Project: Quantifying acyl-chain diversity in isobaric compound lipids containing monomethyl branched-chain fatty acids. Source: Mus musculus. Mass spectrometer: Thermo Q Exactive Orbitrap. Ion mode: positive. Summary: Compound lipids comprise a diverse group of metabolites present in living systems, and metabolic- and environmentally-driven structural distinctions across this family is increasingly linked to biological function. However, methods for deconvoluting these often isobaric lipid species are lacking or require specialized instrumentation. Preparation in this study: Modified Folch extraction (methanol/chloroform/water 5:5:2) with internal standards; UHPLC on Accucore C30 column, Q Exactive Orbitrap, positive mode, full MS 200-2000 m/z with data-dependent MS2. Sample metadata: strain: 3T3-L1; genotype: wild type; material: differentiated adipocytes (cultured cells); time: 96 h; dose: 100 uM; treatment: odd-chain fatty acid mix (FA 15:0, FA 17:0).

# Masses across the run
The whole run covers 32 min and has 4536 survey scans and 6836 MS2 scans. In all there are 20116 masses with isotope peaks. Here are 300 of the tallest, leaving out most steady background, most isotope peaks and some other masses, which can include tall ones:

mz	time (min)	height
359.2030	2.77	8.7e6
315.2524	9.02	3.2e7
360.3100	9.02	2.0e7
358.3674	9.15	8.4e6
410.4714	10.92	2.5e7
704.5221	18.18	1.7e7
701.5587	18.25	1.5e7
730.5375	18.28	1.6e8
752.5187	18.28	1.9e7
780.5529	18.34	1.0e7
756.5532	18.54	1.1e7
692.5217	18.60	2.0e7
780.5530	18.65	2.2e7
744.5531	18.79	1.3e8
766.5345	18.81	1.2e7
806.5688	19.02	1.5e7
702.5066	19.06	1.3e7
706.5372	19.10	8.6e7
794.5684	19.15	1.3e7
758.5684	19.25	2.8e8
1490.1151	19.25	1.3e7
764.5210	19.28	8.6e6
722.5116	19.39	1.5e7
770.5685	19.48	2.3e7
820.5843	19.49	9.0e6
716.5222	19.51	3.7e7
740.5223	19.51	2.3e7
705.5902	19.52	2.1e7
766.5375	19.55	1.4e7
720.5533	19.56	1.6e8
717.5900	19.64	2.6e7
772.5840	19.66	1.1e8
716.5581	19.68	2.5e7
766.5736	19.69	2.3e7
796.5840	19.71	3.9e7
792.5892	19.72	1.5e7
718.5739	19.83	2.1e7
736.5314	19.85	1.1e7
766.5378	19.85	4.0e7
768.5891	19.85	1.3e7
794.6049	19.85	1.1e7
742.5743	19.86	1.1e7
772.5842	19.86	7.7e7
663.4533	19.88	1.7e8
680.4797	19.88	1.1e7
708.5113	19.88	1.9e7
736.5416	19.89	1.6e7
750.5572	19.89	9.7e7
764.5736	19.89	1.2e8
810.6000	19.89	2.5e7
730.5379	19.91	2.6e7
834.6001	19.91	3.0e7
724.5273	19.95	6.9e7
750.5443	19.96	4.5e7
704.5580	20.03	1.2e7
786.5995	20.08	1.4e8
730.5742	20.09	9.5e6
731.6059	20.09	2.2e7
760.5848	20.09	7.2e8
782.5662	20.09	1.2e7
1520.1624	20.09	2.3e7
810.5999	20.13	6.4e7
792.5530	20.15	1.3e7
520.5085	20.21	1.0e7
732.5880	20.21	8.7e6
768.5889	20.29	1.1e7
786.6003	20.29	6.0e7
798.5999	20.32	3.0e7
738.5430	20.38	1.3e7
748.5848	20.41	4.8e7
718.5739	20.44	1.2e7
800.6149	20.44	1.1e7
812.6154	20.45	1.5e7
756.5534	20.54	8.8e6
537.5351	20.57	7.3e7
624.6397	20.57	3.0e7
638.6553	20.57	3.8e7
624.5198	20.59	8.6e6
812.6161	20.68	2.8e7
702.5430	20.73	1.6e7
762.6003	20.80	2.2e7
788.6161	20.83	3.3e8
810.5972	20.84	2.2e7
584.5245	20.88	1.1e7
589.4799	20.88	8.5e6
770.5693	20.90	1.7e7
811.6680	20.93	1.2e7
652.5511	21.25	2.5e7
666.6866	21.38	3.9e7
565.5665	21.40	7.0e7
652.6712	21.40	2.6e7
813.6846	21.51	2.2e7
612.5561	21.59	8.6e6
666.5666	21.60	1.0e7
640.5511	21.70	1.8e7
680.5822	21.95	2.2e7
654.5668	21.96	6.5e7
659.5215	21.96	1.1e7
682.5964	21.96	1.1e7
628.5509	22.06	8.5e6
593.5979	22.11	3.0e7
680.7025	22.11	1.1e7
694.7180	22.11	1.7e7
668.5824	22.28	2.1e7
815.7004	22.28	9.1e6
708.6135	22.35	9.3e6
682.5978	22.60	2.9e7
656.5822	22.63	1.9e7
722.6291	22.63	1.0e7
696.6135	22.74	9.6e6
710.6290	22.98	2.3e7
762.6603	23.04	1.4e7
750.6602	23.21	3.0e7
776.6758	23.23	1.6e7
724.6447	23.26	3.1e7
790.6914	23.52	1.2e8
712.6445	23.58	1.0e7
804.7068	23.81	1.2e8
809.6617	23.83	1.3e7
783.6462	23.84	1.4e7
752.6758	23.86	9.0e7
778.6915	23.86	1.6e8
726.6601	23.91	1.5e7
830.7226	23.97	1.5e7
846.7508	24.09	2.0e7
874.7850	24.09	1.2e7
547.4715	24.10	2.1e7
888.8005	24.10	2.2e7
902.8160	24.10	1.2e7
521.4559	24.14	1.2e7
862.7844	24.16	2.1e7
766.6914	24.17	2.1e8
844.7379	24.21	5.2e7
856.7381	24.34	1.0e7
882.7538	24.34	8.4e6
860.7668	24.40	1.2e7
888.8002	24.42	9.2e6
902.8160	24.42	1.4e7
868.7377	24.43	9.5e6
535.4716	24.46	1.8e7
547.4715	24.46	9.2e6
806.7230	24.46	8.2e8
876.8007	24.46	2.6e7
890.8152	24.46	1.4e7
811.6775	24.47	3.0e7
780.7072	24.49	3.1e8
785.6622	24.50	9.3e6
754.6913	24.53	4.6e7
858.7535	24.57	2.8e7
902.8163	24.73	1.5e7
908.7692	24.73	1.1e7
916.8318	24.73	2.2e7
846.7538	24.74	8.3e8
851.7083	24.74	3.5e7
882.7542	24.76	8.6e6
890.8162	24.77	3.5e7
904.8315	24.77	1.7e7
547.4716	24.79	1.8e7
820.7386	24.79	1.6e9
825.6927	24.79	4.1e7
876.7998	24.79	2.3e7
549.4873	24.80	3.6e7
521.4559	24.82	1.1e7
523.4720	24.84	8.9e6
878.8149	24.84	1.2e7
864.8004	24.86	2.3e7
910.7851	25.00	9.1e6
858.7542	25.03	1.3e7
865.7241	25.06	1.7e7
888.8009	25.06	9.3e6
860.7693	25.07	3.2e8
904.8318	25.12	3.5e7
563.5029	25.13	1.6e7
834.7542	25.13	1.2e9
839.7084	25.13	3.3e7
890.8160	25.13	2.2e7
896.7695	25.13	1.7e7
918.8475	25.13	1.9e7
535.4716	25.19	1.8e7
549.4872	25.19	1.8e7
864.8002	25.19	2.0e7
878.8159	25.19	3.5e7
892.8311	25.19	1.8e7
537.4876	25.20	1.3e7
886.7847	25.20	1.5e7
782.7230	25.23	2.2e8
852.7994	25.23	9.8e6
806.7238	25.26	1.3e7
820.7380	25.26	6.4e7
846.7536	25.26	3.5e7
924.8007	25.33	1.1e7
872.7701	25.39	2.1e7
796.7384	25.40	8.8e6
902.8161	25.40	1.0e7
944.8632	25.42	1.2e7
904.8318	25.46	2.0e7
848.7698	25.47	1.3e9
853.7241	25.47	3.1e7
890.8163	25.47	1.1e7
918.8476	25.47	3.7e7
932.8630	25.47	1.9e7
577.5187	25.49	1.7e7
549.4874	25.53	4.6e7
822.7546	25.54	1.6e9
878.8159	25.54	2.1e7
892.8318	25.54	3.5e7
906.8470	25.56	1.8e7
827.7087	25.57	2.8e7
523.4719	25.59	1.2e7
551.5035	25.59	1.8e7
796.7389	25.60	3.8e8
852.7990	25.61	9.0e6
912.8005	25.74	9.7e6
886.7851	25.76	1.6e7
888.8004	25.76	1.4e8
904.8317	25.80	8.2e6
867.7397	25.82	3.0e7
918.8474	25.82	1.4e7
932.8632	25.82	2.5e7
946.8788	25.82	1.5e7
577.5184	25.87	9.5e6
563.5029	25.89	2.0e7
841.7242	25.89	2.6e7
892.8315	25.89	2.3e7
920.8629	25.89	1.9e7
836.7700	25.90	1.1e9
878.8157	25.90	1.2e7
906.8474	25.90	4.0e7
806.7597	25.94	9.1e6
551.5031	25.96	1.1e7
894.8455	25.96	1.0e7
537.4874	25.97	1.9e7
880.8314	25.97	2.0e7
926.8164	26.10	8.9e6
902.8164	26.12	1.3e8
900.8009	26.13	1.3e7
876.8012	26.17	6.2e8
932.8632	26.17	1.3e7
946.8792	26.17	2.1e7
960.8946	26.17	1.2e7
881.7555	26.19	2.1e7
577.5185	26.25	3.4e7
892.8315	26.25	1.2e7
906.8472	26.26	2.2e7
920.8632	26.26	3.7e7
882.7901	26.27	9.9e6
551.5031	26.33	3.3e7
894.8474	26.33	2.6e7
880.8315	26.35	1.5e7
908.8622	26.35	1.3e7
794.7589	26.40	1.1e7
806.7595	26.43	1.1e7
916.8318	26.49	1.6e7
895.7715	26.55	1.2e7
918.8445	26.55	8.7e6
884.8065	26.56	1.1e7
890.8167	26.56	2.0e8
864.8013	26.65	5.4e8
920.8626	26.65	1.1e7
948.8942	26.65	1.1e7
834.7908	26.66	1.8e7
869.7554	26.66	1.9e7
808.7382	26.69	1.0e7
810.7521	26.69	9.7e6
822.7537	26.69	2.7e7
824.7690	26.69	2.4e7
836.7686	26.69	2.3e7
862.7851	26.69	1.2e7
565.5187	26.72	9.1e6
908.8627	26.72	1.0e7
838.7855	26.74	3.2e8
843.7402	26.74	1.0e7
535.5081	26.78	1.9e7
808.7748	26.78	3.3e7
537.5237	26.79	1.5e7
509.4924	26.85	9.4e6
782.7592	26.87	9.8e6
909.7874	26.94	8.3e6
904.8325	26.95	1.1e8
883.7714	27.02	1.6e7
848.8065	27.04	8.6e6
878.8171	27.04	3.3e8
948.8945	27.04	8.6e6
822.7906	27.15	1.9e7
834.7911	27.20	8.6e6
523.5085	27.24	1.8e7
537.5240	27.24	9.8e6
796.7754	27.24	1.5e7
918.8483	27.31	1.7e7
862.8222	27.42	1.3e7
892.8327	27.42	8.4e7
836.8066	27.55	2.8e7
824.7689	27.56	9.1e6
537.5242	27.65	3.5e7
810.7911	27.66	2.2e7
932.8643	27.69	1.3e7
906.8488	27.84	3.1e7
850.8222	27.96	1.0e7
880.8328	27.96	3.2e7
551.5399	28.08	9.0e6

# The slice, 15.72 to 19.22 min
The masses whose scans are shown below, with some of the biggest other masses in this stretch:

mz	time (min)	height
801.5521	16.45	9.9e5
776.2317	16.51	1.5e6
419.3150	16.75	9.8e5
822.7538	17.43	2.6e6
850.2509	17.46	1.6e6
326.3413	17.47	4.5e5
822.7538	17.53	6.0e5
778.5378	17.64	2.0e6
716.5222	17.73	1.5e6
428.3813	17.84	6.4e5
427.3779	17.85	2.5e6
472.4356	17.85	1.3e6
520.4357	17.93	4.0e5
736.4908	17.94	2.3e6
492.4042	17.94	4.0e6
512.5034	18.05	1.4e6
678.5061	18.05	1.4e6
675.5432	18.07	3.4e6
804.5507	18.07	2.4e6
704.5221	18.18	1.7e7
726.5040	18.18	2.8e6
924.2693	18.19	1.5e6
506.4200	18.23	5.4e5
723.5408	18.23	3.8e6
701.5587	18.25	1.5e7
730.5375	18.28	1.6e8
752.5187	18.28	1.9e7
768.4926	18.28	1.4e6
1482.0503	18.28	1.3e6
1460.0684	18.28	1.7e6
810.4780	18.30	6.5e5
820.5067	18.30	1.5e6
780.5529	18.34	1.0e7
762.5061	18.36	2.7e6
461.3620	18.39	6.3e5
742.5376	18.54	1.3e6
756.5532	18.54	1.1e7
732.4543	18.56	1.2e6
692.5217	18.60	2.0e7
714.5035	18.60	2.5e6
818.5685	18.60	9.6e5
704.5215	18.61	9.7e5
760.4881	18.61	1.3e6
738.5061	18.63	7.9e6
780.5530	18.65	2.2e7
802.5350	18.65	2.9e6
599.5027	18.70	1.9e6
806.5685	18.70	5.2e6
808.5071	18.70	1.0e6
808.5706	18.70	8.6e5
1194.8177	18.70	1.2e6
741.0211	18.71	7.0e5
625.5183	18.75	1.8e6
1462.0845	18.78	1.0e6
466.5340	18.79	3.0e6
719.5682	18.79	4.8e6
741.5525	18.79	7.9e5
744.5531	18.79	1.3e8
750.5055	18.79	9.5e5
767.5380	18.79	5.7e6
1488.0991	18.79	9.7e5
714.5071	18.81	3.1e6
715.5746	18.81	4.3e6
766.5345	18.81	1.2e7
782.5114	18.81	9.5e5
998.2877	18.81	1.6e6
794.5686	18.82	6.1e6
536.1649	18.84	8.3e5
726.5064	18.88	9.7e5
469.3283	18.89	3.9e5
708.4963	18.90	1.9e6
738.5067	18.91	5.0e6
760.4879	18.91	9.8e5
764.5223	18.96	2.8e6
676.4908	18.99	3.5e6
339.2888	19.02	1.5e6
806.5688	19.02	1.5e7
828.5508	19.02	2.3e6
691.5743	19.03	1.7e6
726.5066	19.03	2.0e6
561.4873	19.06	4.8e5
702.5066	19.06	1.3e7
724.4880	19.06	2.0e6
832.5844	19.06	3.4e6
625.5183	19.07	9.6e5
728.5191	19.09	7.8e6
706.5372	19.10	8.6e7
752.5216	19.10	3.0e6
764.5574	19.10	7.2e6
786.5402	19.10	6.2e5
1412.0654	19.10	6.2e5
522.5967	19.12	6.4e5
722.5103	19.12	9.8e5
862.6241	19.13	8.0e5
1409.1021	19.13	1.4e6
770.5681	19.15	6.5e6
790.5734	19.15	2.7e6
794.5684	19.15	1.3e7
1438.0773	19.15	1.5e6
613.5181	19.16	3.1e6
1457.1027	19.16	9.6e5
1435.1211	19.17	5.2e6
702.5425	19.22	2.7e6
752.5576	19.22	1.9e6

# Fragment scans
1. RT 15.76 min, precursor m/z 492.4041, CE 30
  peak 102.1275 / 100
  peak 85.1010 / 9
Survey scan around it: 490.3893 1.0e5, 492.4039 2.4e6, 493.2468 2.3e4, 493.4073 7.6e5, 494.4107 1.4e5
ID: Ion formula probably C30H54NO4+.
Assigned peaks: m/z 85.1010 C6H13+

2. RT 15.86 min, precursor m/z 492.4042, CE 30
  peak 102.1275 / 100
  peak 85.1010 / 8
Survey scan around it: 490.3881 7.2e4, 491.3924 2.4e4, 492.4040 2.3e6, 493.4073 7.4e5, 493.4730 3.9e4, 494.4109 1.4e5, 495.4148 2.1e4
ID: Ion formula probably C30H54NO4+.
Assigned peaks: m/z 85.1010 C6H13+

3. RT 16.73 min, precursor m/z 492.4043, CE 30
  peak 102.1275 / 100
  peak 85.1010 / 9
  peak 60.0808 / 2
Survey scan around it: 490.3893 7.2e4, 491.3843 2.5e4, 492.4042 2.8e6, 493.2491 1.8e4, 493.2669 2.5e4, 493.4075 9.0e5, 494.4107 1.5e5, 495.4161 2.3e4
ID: Ion formula probably C30H54NO4+.
Assigned peaks: m/z 85.1010 C6H13+

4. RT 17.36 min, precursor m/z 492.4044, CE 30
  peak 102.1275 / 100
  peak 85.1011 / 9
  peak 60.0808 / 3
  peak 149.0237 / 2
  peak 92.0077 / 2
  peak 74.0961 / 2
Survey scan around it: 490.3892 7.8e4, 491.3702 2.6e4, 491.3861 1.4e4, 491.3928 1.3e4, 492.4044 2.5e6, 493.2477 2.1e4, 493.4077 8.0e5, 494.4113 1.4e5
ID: Ion formula probably C30H54NO4+.
Assigned peaks: m/z 85.1011 C6H13+

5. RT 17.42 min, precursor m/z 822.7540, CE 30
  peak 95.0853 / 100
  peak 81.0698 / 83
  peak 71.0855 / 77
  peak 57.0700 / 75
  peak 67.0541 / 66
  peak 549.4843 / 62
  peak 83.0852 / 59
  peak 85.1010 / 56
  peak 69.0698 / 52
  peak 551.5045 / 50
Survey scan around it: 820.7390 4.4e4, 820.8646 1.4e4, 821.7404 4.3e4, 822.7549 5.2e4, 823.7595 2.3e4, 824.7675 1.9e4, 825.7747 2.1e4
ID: Level 3: TG 48:1 | C51H96O6 | [M+NH4]+.
Assigned peaks: m/z 57.0700 C4H9+ | m/z 67.0541 C5H7+ | m/z 69.0698 C5H9+ | m/z 71.0855 C5H11+ | m/z 81.0698 C6H9+ | m/z 83.0852 C6H11+ | m/z 85.1010 C6H13+ | m/z 95.0853 C7H11+

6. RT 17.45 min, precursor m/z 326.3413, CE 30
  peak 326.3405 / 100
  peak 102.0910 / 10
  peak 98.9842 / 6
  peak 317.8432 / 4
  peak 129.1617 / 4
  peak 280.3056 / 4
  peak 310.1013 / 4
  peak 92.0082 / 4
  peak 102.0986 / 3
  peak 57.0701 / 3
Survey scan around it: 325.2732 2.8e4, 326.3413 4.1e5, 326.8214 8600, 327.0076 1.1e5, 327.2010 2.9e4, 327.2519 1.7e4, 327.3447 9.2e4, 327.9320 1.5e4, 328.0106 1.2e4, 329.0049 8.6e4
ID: Tentatively 4-hexadecyl-4-methylmorpholin-4-ium, CCCCCCCCCCCCCCCC[N+]1(C)CCOCC1 or a related isomer (C21H44NO, [M]+).

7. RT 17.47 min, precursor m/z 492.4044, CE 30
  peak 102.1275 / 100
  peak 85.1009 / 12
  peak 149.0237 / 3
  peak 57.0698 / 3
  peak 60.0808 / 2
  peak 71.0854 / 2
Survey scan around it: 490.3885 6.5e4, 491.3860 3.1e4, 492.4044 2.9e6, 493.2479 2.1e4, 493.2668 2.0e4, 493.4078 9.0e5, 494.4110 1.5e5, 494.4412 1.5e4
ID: Ion formula probably C30H54NO4+.
Assigned peaks: m/z 85.1009 C6H13+

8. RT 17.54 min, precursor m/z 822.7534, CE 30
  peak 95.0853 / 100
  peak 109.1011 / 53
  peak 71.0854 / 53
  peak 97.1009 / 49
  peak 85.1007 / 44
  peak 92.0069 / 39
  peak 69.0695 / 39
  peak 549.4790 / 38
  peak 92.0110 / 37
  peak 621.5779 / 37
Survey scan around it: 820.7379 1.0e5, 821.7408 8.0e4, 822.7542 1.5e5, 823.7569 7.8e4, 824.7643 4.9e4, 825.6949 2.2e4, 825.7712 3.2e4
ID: Ion formula probably C51H100NO6+.
Assigned peaks: m/z 69.0695 C5H9+ | m/z 71.0854 C5H11+ | m/z 85.1007 C6H13+ | m/z 95.0853 C7H11+ | m/z 97.1009 C7H13+ | m/z 109.1011 C8H13+

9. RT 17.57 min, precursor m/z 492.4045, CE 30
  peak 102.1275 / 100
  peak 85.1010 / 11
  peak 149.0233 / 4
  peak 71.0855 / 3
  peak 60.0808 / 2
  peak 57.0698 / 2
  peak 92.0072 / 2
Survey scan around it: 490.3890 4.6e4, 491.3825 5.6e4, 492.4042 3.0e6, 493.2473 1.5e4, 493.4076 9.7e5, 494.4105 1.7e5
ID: Ion formula probably C30H54NO4+.
Assigned peaks: m/z 85.1010 C6H13+

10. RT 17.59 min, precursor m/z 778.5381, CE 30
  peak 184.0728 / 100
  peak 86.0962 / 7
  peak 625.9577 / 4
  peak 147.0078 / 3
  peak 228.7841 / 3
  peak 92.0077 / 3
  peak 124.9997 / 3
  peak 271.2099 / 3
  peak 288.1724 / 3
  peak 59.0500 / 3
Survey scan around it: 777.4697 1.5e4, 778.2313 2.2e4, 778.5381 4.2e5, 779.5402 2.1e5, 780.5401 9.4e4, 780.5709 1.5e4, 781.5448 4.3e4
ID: PC 36:6, C44H76NO8P, [M+H]+; phosphatidylcholine by its class-specific fragments. Only the total of carbons and double bonds is known.
Assigned peaks: m/z 86.0962 C5H12N+ | m/z 184.0728 C5H15NO4P+

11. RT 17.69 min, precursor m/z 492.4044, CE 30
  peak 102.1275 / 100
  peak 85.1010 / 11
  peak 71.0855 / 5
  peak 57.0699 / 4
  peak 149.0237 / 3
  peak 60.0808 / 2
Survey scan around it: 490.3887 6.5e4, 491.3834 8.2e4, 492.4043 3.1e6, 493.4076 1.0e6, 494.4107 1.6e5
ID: Ion formula probably C30H54NO4+.
Assigned peaks: m/z 71.0855 C5H11+ | m/z 85.1010 C6H13+

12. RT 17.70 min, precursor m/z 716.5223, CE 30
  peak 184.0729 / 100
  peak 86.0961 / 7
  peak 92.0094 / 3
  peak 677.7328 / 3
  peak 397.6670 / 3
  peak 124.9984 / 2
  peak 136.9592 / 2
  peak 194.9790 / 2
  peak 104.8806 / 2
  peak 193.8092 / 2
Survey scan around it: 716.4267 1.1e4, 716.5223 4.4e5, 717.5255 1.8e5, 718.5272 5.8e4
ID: Composition C39H75NO8P+; not identified further. Likely class: Glycerophospholipids.
Assigned peaks: m/z 86.0961 C5H12N+ | m/z 184.0729 C5H15NO4P+

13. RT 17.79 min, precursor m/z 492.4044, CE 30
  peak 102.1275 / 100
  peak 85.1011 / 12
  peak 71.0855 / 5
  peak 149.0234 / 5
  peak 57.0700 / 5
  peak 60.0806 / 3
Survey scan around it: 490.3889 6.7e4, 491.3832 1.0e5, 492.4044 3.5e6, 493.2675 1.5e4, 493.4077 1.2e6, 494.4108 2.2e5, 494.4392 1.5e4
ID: Ion formula probably C30H54NO4+.
Assigned peaks: m/z 57.0700 C4H9+ | m/z 71.0855 C5H11+ | m/z 85.1011 C6H13+ | m/z 149.0234 C8H5O3+

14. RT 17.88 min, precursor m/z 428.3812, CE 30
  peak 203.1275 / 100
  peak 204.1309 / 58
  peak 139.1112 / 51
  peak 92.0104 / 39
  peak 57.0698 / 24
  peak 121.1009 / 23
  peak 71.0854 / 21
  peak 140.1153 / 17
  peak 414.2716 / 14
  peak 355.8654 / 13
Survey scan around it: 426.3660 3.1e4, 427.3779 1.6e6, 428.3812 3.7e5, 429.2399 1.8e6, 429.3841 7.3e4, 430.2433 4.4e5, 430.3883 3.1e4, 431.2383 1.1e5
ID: Ion C26H51O4+, likely [M+H]+ of C26H50O4; structure open. Likely class: Fatty Acyls. What was isolated is the M+1 isotope of that ion.

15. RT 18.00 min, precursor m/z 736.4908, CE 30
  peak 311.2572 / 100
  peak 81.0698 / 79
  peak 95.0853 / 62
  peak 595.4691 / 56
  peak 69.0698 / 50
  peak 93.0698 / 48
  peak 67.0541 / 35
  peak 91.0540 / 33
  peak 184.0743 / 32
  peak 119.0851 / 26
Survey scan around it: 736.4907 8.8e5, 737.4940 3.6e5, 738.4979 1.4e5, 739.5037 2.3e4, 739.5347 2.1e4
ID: Ion formula probably C41H71NO8P+. Likely class: Glycerophospholipids.
Assigned peaks: m/z 67.0541 C5H7+ | m/z 69.0698 C5H9+ | m/z 81.0698 C6H9+ | m/z 91.0540 C7H7+ | m/z 93.0698 C7H9+ | m/z 95.0853 C7H11+ | m/z 119.0851 C9H11+ | m/z 311.2572 C19H35O3+

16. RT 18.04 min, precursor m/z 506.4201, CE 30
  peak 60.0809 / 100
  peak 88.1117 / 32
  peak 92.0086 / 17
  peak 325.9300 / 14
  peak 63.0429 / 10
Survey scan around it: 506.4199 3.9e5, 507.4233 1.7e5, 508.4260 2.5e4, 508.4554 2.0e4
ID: Composition C31H56NO4+; not identified further. A better scan would help confirm this.
Assigned peaks: m/z 63.0429 C2H7O2+

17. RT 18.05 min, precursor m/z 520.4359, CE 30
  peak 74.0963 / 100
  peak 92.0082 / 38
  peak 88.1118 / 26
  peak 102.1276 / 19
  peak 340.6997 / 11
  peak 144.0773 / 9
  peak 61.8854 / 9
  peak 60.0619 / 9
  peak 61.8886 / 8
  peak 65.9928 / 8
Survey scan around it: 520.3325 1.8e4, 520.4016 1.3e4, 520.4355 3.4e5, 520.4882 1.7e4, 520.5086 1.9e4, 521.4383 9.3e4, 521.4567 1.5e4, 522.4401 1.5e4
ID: By mass alone: 102.1276 C6H16N+, 88.1118 C5H14N+, 74.0963 C4H12N+.

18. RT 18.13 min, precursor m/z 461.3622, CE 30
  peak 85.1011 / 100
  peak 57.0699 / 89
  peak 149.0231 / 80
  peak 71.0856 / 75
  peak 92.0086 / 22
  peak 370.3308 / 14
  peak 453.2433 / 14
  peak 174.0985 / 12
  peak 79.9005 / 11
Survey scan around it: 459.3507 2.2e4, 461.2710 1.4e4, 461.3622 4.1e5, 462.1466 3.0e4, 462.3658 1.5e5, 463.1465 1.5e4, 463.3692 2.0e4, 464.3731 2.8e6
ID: Tentatively CC(C)CCCCCCCCOC(=O)c1ccccc1C(=O)OCCCCCCCC(C)C or a related isomer (C29H48O4, [M+H]+).
Assigned peaks: m/z 57.0699 C4H9+ | m/z 71.0856 C5H11+ | m/z 85.1011 C6H13+ | m/z 149.0231 C8H5O3+
Chance of each structure for C29H48O4 [M+H]+: CC(C)CCCCCCCCOC(=O)c1ccccc1C(=O)OCCCCCCCC(C)C (0.16) | 1-O-decyl 2-O-undecyl benzene-1,2-dicarboxylate, CCCCCCCCCCCOC(=O)c1ccccc1C(=O)OCCCCCCCCCC (0.08) | CC(C)CCCCCCCCCCOC(=O)c1ccccc1C(=O)OCCCCCC(C)C (0.05) | 1-O-decyl 2-O-(9-methyldecyl) benzene-1,2-dicarboxylate, CCCCCCCCCCOC(=O)c1ccccc1C(=O)OCCCCCCCCC(C)C (0.04) | 2-O-(8-methylnonyl) 1-O-undecyl benzene-1,2-dicarboxylate, CCCCCCCCCCCOC(=O)c1ccccc1C(=O)OCCCCCCCC(C)C (0.03) | not listed (0.64)

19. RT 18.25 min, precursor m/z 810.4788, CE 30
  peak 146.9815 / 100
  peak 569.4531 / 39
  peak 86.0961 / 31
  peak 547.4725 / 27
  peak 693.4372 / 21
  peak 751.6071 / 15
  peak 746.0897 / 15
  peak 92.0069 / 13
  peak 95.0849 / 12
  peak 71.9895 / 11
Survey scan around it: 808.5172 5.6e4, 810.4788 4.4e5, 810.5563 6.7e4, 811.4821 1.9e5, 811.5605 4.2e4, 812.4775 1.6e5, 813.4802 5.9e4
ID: By mass alone: 95.0849 C7H11+, 86.0961 C5H12N+. Possible markers: 86.0961 (leucine or isoleucine immonium).

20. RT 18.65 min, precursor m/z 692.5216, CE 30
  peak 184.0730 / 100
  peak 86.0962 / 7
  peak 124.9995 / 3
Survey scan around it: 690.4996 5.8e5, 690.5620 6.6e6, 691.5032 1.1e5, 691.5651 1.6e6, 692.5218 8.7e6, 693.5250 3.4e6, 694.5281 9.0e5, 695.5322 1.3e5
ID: Level 3: PC 29:0 | C37H74NO8P | [M+H]+.
Assigned peaks: m/z 86.0962 C5H12N+ | m/z 184.0730 C5H15NO4P+

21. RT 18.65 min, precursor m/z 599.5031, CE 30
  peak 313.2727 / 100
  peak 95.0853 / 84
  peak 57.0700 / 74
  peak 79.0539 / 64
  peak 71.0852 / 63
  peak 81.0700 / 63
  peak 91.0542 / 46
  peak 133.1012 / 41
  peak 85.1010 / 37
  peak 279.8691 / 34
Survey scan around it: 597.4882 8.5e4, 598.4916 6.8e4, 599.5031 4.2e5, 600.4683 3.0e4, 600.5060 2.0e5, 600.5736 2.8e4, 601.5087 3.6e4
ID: Ion formula probably C39H67O4+.
Assigned peaks: m/z 57.0700 C4H9+ | m/z 71.0852 C5H11+ | m/z 79.0539 C6H7+ | m/z 81.0700 C6H9+ | m/z 85.1010 C6H13+ | m/z 91.0542 C7H7+ | m/z 95.0853 C7H11+ | m/z 133.1012 C10H13+ | m/z 313.2727 C19H37O3+

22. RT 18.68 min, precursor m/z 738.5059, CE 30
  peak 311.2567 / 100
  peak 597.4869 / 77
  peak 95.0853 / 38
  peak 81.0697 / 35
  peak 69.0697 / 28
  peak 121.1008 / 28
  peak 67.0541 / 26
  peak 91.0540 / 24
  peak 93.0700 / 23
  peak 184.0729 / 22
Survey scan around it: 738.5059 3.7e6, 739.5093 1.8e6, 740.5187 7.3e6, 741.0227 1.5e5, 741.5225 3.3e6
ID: Composition C41H73NO8P+; not identified further. Likely class: Glycerophospholipids.
Assigned peaks: m/z 67.0541 C5H7+ | m/z 69.0697 C5H9+ | m/z 81.0697 C6H9+ | m/z 91.0540 C7H7+ | m/z 93.0700 C7H9+ | m/z 95.0853 C7H11+ | m/z 121.1008 C9H13+ | m/z 184.0729 C5H15NO4P+ | m/z 311.2567 C19H35O3+ | m/z 597.4869 C39H65O4+

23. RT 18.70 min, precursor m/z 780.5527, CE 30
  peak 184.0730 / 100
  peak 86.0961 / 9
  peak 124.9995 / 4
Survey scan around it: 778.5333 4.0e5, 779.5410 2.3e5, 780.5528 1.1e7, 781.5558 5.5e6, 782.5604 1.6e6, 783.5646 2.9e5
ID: Ion C44H79NO8P+, likely [M+H]+ of C44H78NO8P; structure open. Likely class: Glycerophospholipids.
Assigned peaks: m/z 86.0961 C5H12N+ | m/z 124.9995 C2H6O4P+ | m/z 184.0730 C5H15NO4P+

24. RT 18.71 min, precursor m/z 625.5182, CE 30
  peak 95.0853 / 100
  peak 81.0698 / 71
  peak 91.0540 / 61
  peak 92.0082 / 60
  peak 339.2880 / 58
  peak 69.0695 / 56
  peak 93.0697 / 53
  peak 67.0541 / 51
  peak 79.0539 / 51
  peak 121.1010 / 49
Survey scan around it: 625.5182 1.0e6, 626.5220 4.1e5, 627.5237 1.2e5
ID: Ion C41H69O4+, likely [M+H-H2O]+ of C41H70O5; structure open.
Assigned peaks: m/z 67.0541 C5H7+ | m/z 69.0695 C5H9+ | m/z 79.0539 C6H7+ | m/z 81.0698 C6H9+ | m/z 91.0540 C7H7+ | m/z 93.0697 C7H9+ | m/z 95.0853 C7H11+ | m/z 121.1010 C9H13+ | m/z 339.2880 C21H39O3+

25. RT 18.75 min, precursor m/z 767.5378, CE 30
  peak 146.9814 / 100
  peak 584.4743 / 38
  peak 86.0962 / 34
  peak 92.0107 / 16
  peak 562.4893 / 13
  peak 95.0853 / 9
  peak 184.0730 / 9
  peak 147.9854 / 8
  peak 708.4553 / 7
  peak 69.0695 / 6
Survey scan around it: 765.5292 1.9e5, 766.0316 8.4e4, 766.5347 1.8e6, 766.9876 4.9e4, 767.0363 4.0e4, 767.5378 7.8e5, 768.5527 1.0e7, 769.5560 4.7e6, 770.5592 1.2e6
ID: Ion formula probably C41H78NNaO8P+.

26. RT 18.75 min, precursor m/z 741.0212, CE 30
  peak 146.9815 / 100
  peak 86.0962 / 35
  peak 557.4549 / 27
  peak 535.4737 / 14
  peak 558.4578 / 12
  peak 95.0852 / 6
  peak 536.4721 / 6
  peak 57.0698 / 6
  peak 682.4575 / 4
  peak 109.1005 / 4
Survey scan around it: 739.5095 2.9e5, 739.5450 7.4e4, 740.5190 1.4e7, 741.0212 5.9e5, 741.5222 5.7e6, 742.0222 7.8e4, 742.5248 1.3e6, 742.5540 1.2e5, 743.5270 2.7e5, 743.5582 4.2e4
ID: By mass alone: 95.0852 C7H11+, 86.0962 C5H12N+, 57.0698 C4H9+. Possible markers: 86.0962 (leucine or isoleucine immonium). The spectrum may be mixed.

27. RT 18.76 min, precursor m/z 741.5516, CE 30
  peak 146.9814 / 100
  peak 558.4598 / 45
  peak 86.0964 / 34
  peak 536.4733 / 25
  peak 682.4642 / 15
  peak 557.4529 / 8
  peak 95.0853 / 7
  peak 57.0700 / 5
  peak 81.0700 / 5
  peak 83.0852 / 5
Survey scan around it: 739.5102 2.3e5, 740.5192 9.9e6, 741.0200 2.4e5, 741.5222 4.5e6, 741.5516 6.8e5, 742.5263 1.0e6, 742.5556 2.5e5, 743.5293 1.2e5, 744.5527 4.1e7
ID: Ion C39H79N2NaO7P+, likely [M+Na]+ of C39H79N2O7P; structure open. Likely class: Sphingolipids. A better scan would help confirm this. The spectrum may be mixed.
Assigned peaks: m/z 57.0700 C4H9+ | m/z 81.0700 C6H9+ | m/z 83.0852 C6H11+ | m/z 86.0964 C5H12N+ | m/z 95.0853 C7H11+ | m/z 146.9814 C2H5NaO4P+ | m/z 558.4598 C30H66NNaO4P+

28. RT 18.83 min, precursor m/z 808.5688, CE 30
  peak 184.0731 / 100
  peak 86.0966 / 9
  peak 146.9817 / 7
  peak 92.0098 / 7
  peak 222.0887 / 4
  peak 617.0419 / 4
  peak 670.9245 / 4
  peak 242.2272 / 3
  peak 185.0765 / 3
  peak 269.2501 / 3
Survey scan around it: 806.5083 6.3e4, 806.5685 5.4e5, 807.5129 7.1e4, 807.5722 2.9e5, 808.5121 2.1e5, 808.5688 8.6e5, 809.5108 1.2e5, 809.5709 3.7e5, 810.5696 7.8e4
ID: Ion C42H83NO11P+, likely [M+H]+ of C42H82NO11P; structure open. Likely class: Glycerophospholipids.
Assigned peaks: m/z 86.0966 C5H12N+ | m/z 184.0731 C5H15NO4P+ | m/z 222.0887 C8H17NO4P+

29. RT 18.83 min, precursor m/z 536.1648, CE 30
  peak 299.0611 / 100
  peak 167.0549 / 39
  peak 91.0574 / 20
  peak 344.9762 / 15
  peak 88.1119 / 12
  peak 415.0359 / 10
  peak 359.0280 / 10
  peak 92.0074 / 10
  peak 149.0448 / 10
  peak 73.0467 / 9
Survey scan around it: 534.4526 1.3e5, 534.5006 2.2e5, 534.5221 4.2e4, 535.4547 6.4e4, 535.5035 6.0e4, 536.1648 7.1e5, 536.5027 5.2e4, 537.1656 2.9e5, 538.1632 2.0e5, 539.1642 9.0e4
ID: Reads as siloxane background ion.

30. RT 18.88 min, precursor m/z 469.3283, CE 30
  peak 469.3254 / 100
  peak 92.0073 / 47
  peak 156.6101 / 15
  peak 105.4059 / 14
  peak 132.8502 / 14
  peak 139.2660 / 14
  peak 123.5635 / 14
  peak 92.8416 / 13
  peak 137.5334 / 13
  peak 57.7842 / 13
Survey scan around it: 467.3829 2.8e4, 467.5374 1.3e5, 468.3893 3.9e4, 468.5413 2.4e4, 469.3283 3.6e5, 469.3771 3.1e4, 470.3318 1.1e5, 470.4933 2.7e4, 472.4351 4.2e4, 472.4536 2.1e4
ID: Ion formula probably C28H46NaO4+. Another ion of the same compound would help confirm this.

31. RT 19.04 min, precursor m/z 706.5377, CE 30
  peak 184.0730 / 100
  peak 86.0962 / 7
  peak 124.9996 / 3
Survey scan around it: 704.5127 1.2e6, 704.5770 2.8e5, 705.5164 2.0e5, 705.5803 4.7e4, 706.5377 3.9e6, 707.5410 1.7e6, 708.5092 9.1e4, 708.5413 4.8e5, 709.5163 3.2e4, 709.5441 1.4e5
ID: [M+H]+ of PC 30:0, C38H76NO8P.
Assigned peaks: m/z 86.0962 C5H12N+ | m/z 184.0730 C5H15NO4P+

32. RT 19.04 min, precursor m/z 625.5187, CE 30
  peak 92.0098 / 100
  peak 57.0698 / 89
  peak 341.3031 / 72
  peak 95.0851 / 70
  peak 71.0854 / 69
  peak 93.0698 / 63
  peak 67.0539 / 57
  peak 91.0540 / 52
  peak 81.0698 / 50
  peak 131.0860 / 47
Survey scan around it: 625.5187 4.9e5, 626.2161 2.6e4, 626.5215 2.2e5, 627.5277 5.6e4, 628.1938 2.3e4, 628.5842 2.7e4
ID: Ion formula probably C41H69O4+. A better scan would help confirm this.
Assigned peaks: m/z 57.0698 C4H9+ | m/z 67.0539 C5H7+ | m/z 71.0854 C5H11+ | m/z 81.0698 C6H9+ | m/z 91.0540 C7H7+ | m/z 93.0698 C7H9+ | m/z 95.0851 C7H11+ | m/z 131.0860 C10H11+ | m/z 341.3031 C21H41O3+

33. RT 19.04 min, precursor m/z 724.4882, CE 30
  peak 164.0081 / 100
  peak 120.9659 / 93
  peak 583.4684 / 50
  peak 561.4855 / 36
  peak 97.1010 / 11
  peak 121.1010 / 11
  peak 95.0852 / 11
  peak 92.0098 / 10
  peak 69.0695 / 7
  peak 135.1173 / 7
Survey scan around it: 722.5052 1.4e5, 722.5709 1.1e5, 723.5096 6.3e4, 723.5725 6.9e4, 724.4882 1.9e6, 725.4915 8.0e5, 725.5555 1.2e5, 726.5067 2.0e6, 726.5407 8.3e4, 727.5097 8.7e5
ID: Ion C38H72NNaO8P+, likely [M+Na]+ of C38H72NO8P; structure open. Likely class: Glycerophospholipids.
Assigned peaks: m/z 69.0695 C5H9+ | m/z 92.0098 C3H3NNaO+ | m/z 95.0852 C7H11+ | m/z 97.1010 C7H13+ | m/z 121.1010 C9H13+ | m/z 135.1173 C10H15+ | m/z 164.0081 C2H8NNaO4P+ | m/z 583.4684 C36H64NaO4+

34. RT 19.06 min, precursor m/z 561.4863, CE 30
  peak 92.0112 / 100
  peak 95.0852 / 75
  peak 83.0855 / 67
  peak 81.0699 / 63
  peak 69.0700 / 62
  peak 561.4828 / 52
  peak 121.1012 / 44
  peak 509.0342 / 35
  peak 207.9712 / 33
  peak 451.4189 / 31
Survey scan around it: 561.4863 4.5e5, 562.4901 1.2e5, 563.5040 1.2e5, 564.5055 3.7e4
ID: By mass alone: 121.1012 C9H13+, 95.0852 C7H11+, 83.0855 C6H11+, 81.0699 C6H9+, 69.0700 C5H9+.

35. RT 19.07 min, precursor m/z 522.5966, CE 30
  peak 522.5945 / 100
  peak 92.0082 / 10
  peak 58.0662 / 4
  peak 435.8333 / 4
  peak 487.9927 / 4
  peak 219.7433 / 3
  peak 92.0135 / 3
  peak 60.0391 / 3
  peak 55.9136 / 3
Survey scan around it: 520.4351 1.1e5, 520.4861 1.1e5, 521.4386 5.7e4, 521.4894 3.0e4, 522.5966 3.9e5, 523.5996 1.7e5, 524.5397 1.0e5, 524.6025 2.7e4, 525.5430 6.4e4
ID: Ion formula probably C36H76N+. A better scan would help confirm this.

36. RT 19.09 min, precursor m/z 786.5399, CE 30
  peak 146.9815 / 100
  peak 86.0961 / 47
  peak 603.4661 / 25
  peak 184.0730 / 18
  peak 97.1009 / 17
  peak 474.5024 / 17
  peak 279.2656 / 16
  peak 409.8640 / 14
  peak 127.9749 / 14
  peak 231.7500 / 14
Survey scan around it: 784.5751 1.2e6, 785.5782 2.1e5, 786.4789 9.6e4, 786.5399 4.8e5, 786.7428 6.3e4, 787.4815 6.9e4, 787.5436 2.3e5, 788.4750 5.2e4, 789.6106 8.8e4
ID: Ion C44H78NNaO7P+, likely [M+Na]+ of C44H78NO7P; structure open. A better scan would help confirm this.
Assigned peaks: m/z 86.0961 C5H12N+ | m/z 97.1009 C7H13+ | m/z 146.9815 C2H5NaO4P+ | m/z 279.2656 C17H36NaO+ | m/z 474.5024 C33H64N+

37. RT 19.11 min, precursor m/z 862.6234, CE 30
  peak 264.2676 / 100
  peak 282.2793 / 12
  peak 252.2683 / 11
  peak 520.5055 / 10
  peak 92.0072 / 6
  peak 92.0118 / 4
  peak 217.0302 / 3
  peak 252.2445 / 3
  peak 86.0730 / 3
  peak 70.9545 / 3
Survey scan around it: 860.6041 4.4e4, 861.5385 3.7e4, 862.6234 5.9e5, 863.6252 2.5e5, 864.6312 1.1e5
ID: A weak lead: Hex2Cer 34:1;O2, C46H87NO13, [M+H]+.
Assigned peaks: m/z 252.2683 C17H34N+ | m/z 264.2676 C18H34N+ | m/z 282.2793 C18H36NO+

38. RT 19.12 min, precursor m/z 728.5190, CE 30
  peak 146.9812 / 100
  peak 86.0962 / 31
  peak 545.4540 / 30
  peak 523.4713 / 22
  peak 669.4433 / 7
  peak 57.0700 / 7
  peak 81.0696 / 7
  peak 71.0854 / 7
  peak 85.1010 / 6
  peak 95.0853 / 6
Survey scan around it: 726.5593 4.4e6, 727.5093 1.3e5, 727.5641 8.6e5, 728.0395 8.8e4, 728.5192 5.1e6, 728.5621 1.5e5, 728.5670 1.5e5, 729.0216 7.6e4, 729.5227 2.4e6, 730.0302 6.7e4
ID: Comes out with scan 31, and together they fit one molecule, C38H76NO8P, as [M+H]+ there and [M+Na]+ here. That would make the ion C38H76NNaO8P+.
Assigned peaks: m/z 57.0700 C4H9+ | m/z 71.0854 C5H11+ | m/z 81.0696 C6H9+ | m/z 85.1010 C6H13+ | m/z 86.0962 C5H12N+ | m/z 95.0853 C7H11+ | m/z 146.9812 C2H5NaO4P+ | m/z 523.4713 C33H63O4+ | m/z 669.4433 C35H67NaO8P+ loss of C3H9N

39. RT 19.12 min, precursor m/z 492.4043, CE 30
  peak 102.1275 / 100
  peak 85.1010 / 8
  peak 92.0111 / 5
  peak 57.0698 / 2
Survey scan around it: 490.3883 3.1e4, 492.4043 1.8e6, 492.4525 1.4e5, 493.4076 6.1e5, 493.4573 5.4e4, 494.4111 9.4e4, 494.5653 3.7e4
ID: Ion formula probably C30H54NO4+.
Assigned peaks: m/z 85.1010 C6H13+

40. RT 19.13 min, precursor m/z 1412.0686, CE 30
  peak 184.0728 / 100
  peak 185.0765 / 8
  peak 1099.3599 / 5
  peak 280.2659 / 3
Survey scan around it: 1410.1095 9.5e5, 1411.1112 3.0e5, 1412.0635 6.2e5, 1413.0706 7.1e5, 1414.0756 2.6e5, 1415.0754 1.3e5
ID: Comes out with scan 31, and the two masses fit one molecule, C38H76NO8P, as [M+H]+ there and [2M+H]+ here. A weak lead: PC 30:0, C38H76NO8P, [2M+H]+. Another ion of the same compound would help confirm this.
Assigned peaks: m/z 184.0728 C5H15NO4P+

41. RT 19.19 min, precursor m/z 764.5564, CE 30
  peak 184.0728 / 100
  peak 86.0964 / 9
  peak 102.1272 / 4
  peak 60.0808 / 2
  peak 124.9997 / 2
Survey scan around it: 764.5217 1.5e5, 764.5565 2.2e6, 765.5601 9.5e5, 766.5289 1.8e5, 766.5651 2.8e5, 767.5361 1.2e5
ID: Comes out with scan 36, and together they fit one molecule, C44H78NO7P, as [M+Na]+ there and [M+H]+ here. ether phosphatidylcholine; PC O-36:6; C44H78NO7P; [M+H]+.
Assigned peaks: m/z 86.0964 C5H12N+ | m/z 102.1272 C6H16N+ | m/z 184.0728 C5H15NO4P+

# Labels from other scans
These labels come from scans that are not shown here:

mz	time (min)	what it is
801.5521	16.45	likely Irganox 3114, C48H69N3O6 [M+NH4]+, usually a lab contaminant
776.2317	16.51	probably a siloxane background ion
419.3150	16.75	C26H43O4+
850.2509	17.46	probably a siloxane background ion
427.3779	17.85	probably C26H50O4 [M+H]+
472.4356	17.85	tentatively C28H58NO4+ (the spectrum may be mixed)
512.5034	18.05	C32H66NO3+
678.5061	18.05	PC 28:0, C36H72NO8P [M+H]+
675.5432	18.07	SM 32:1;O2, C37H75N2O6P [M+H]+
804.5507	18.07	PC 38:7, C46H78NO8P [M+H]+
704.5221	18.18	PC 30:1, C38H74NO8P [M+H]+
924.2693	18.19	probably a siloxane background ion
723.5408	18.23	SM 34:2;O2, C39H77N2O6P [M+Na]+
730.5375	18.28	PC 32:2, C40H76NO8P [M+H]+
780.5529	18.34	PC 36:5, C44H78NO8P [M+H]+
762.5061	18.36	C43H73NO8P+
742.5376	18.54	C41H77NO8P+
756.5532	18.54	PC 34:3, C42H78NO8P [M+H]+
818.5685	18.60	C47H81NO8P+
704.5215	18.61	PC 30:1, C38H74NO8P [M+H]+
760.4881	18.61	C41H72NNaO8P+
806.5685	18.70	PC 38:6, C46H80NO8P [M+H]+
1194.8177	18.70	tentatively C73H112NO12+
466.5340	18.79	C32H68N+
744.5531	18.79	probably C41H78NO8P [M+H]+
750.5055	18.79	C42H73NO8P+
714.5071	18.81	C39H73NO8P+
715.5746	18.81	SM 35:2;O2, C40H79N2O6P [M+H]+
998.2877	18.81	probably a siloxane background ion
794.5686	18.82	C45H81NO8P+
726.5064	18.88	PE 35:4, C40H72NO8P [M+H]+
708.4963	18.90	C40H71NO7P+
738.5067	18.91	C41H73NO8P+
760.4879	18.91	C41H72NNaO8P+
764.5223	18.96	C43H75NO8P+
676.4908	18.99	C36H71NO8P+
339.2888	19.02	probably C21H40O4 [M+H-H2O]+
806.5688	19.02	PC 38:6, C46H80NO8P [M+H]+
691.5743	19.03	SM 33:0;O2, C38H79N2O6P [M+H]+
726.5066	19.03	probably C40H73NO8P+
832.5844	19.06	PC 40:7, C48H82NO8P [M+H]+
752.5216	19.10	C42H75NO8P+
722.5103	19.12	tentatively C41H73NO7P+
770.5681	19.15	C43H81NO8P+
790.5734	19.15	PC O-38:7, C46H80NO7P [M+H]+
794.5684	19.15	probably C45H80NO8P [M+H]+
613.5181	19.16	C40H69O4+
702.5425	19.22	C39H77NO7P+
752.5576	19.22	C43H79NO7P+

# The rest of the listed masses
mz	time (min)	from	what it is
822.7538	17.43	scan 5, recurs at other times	TG 48:1, C51H96O6 [M+NH4]+ (perhaps background, or a peak's tail)
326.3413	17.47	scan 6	tentatively 4-hexadecyl-4-methylmorpholin-4-ium or an isomer, C21H44NO [M]+, usually a lab contaminant
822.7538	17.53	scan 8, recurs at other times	tentatively C51H100NO6+ (perhaps background, or a peak's tail)
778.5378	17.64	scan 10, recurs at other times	PC 36:6, C44H76NO8P [M+H]+ (perhaps background, or a peak's tail)
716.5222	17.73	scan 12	C39H75NO8P+
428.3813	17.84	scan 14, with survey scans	probably an isotope peak of 427.3779
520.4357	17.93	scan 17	no label
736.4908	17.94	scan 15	tentatively C41H71NO8P+
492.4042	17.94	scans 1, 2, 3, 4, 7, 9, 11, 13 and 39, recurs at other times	tentatively C30H54NO4+ (perhaps background, or a peak's tail)
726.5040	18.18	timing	probably [M+Na]+ of the molecule that gives 704.5221 (PC 30:1)
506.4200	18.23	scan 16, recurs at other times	probably C31H56NO4+ (perhaps background, or a peak's tail)
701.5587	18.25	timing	probably [M+H]+ of the molecule that gives 723.5408 (SM 34:2;O2)
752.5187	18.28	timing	probably [M+Na]+ of the molecule that gives 730.5375 (PC 32:2)
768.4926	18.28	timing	probably [M+K]+ of the molecule that gives 730.5375 (PC 32:2)
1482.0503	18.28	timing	probably [2M+Na]+ of the molecule that gives 730.5375 (PC 32:2)
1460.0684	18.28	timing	probably [2M+H]+ of the molecule that gives 730.5375 (PC 32:2)
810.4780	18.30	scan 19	no label
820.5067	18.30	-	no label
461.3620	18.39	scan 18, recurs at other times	tentatively CC(C)CCCCCCCCOC(=O)c1ccccc1C(=O)OCCCCCCCC(C)C or an isomer, C29H48O4 [M+H]+, usually a lab contaminant (perhaps background, or a peak's tail)
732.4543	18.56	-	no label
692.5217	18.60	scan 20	PC 29:0, C37H74NO8P [M+H]+
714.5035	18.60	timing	probably [M+Na]+ of the molecule that gives 692.5217 (PC 29:0)
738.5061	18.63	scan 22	C41H73NO8P+
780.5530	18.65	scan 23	probably C44H78NO8P [M+H]+
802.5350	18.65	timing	probably [M+Na]+ of the molecule that gives 780.5530 (C44H78NO8P)
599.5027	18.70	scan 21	tentatively C39H67O4+
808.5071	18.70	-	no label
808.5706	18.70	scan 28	probably C42H82NO11P [M+H]+
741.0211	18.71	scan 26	no label
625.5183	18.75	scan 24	probably C41H70O5 [M+H-H2O]+
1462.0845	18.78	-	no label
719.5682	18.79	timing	probably [M+H]+ of the molecule that gives 741.5525 (C39H79N2O7P)
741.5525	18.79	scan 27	probably C39H79N2O7P [M+Na]+ (the spectrum may be mixed)
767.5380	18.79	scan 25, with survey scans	probably an isotope peak of 766.5345
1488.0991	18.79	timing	probably [2M+H]+ of the molecule that gives 744.5531 (C41H78NO8P)
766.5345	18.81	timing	probably [M+Na]+ of the molecule that gives 744.5531 (C41H78NO8P)
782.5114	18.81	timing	probably [M+K]+ of the molecule that gives 744.5531 (C41H78NO8P)
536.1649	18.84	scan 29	probably a siloxane background ion
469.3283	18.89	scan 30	tentatively C28H46NaO4+
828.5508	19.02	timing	probably [M+Na]+ of the molecule that gives 806.5688 (PC 38:6)
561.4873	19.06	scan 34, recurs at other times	no label (perhaps background, or a peak's tail)
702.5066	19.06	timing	probably [M+H]+ of the molecule that gives 724.4880 (C38H72NO8P)
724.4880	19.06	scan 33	probably C38H72NO8P [M+Na]+
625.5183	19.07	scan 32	tentatively C41H69O4+
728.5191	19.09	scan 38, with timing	probably [M+Na]+ of the molecule that gives 706.5372 (PC 30:0)
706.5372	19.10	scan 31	PC 30:0, C38H76NO8P [M+H]+
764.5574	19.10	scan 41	PC O-36:6, C44H78NO7P [M+H]+
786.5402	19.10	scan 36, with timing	probably [M+Na]+ of the molecule that gives 764.5574 (PC O-36:6)
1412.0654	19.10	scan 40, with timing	probably [2M+H]+ of the molecule that gives 706.5372 (PC 30:0)
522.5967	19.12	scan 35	tentatively C36H76N+
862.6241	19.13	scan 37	tentatively Hex2Cer 34:1;O2, C46H87NO13 [M+H]+
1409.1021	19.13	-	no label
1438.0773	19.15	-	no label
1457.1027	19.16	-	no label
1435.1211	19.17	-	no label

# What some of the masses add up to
- At 18.18 min, 2 masses probably come from one molecule, PC 30:1 (C38H74NO8P): 704.5221 [M+H]+ and 726.5040 [M+Na]+.
- At 18.23 min, 2 masses probably come from one molecule, SM 34:2;O2 (C39H77N2O6P): 723.5408 [M+Na]+ and 701.5587 [M+H]+.
- At 18.28 min, 5 masses probably come from one molecule, PC 32:2 (C40H76NO8P): 730.5375 [M+H]+, 752.5187 [M+Na]+, 768.4926 [M+K]+, 1460.0684 [2M+H]+ and 1482.0503 [2M+Na]+.
- At 18.60 min, 2 masses probably come from one molecule, PC 29:0 (C37H74NO8P): 692.5217 [M+H]+ and 714.5035 [M+Na]+.
- At 18.65 min, 2 masses probably come from one molecule, C44H78NO8P: 780.5530 [M+H]+ and 802.5350 [M+Na]+.
- At 18.79 min, 2 masses probably come from one molecule, C39H79N2O7P: 741.5525 [M+Na]+ and 719.5682 [M+H]+.
- At 18.79 min, 4 masses probably come from one molecule, C41H78NO8P: 744.5531 [M+H]+, 766.5345 [M+Na]+, 782.5114 [M+K]+ and 1488.0991 [2M+H]+.
- At 19.02 min, 2 masses probably come from one molecule, PC 38:6 (C46H80NO8P): 806.5688 [M+H]+ and 828.5508 [M+Na]+.
- At 19.06 min, 2 masses probably come from one molecule, C38H72NO8P: 724.4880 [M+Na]+ and 702.5066 [M+H]+.
- At 19.10 min, 3 masses probably come from one molecule, PC 30:0 (C38H76NO8P): 706.5372 [M+H]+, 728.5191 [M+Na]+ and 1412.0654 [2M+H]+.
- At 19.10 min, 2 masses probably come from one molecule, PC O-36:6 (C44H78NO7P): 764.5574 [M+H]+ and 786.5402 [M+Na]+.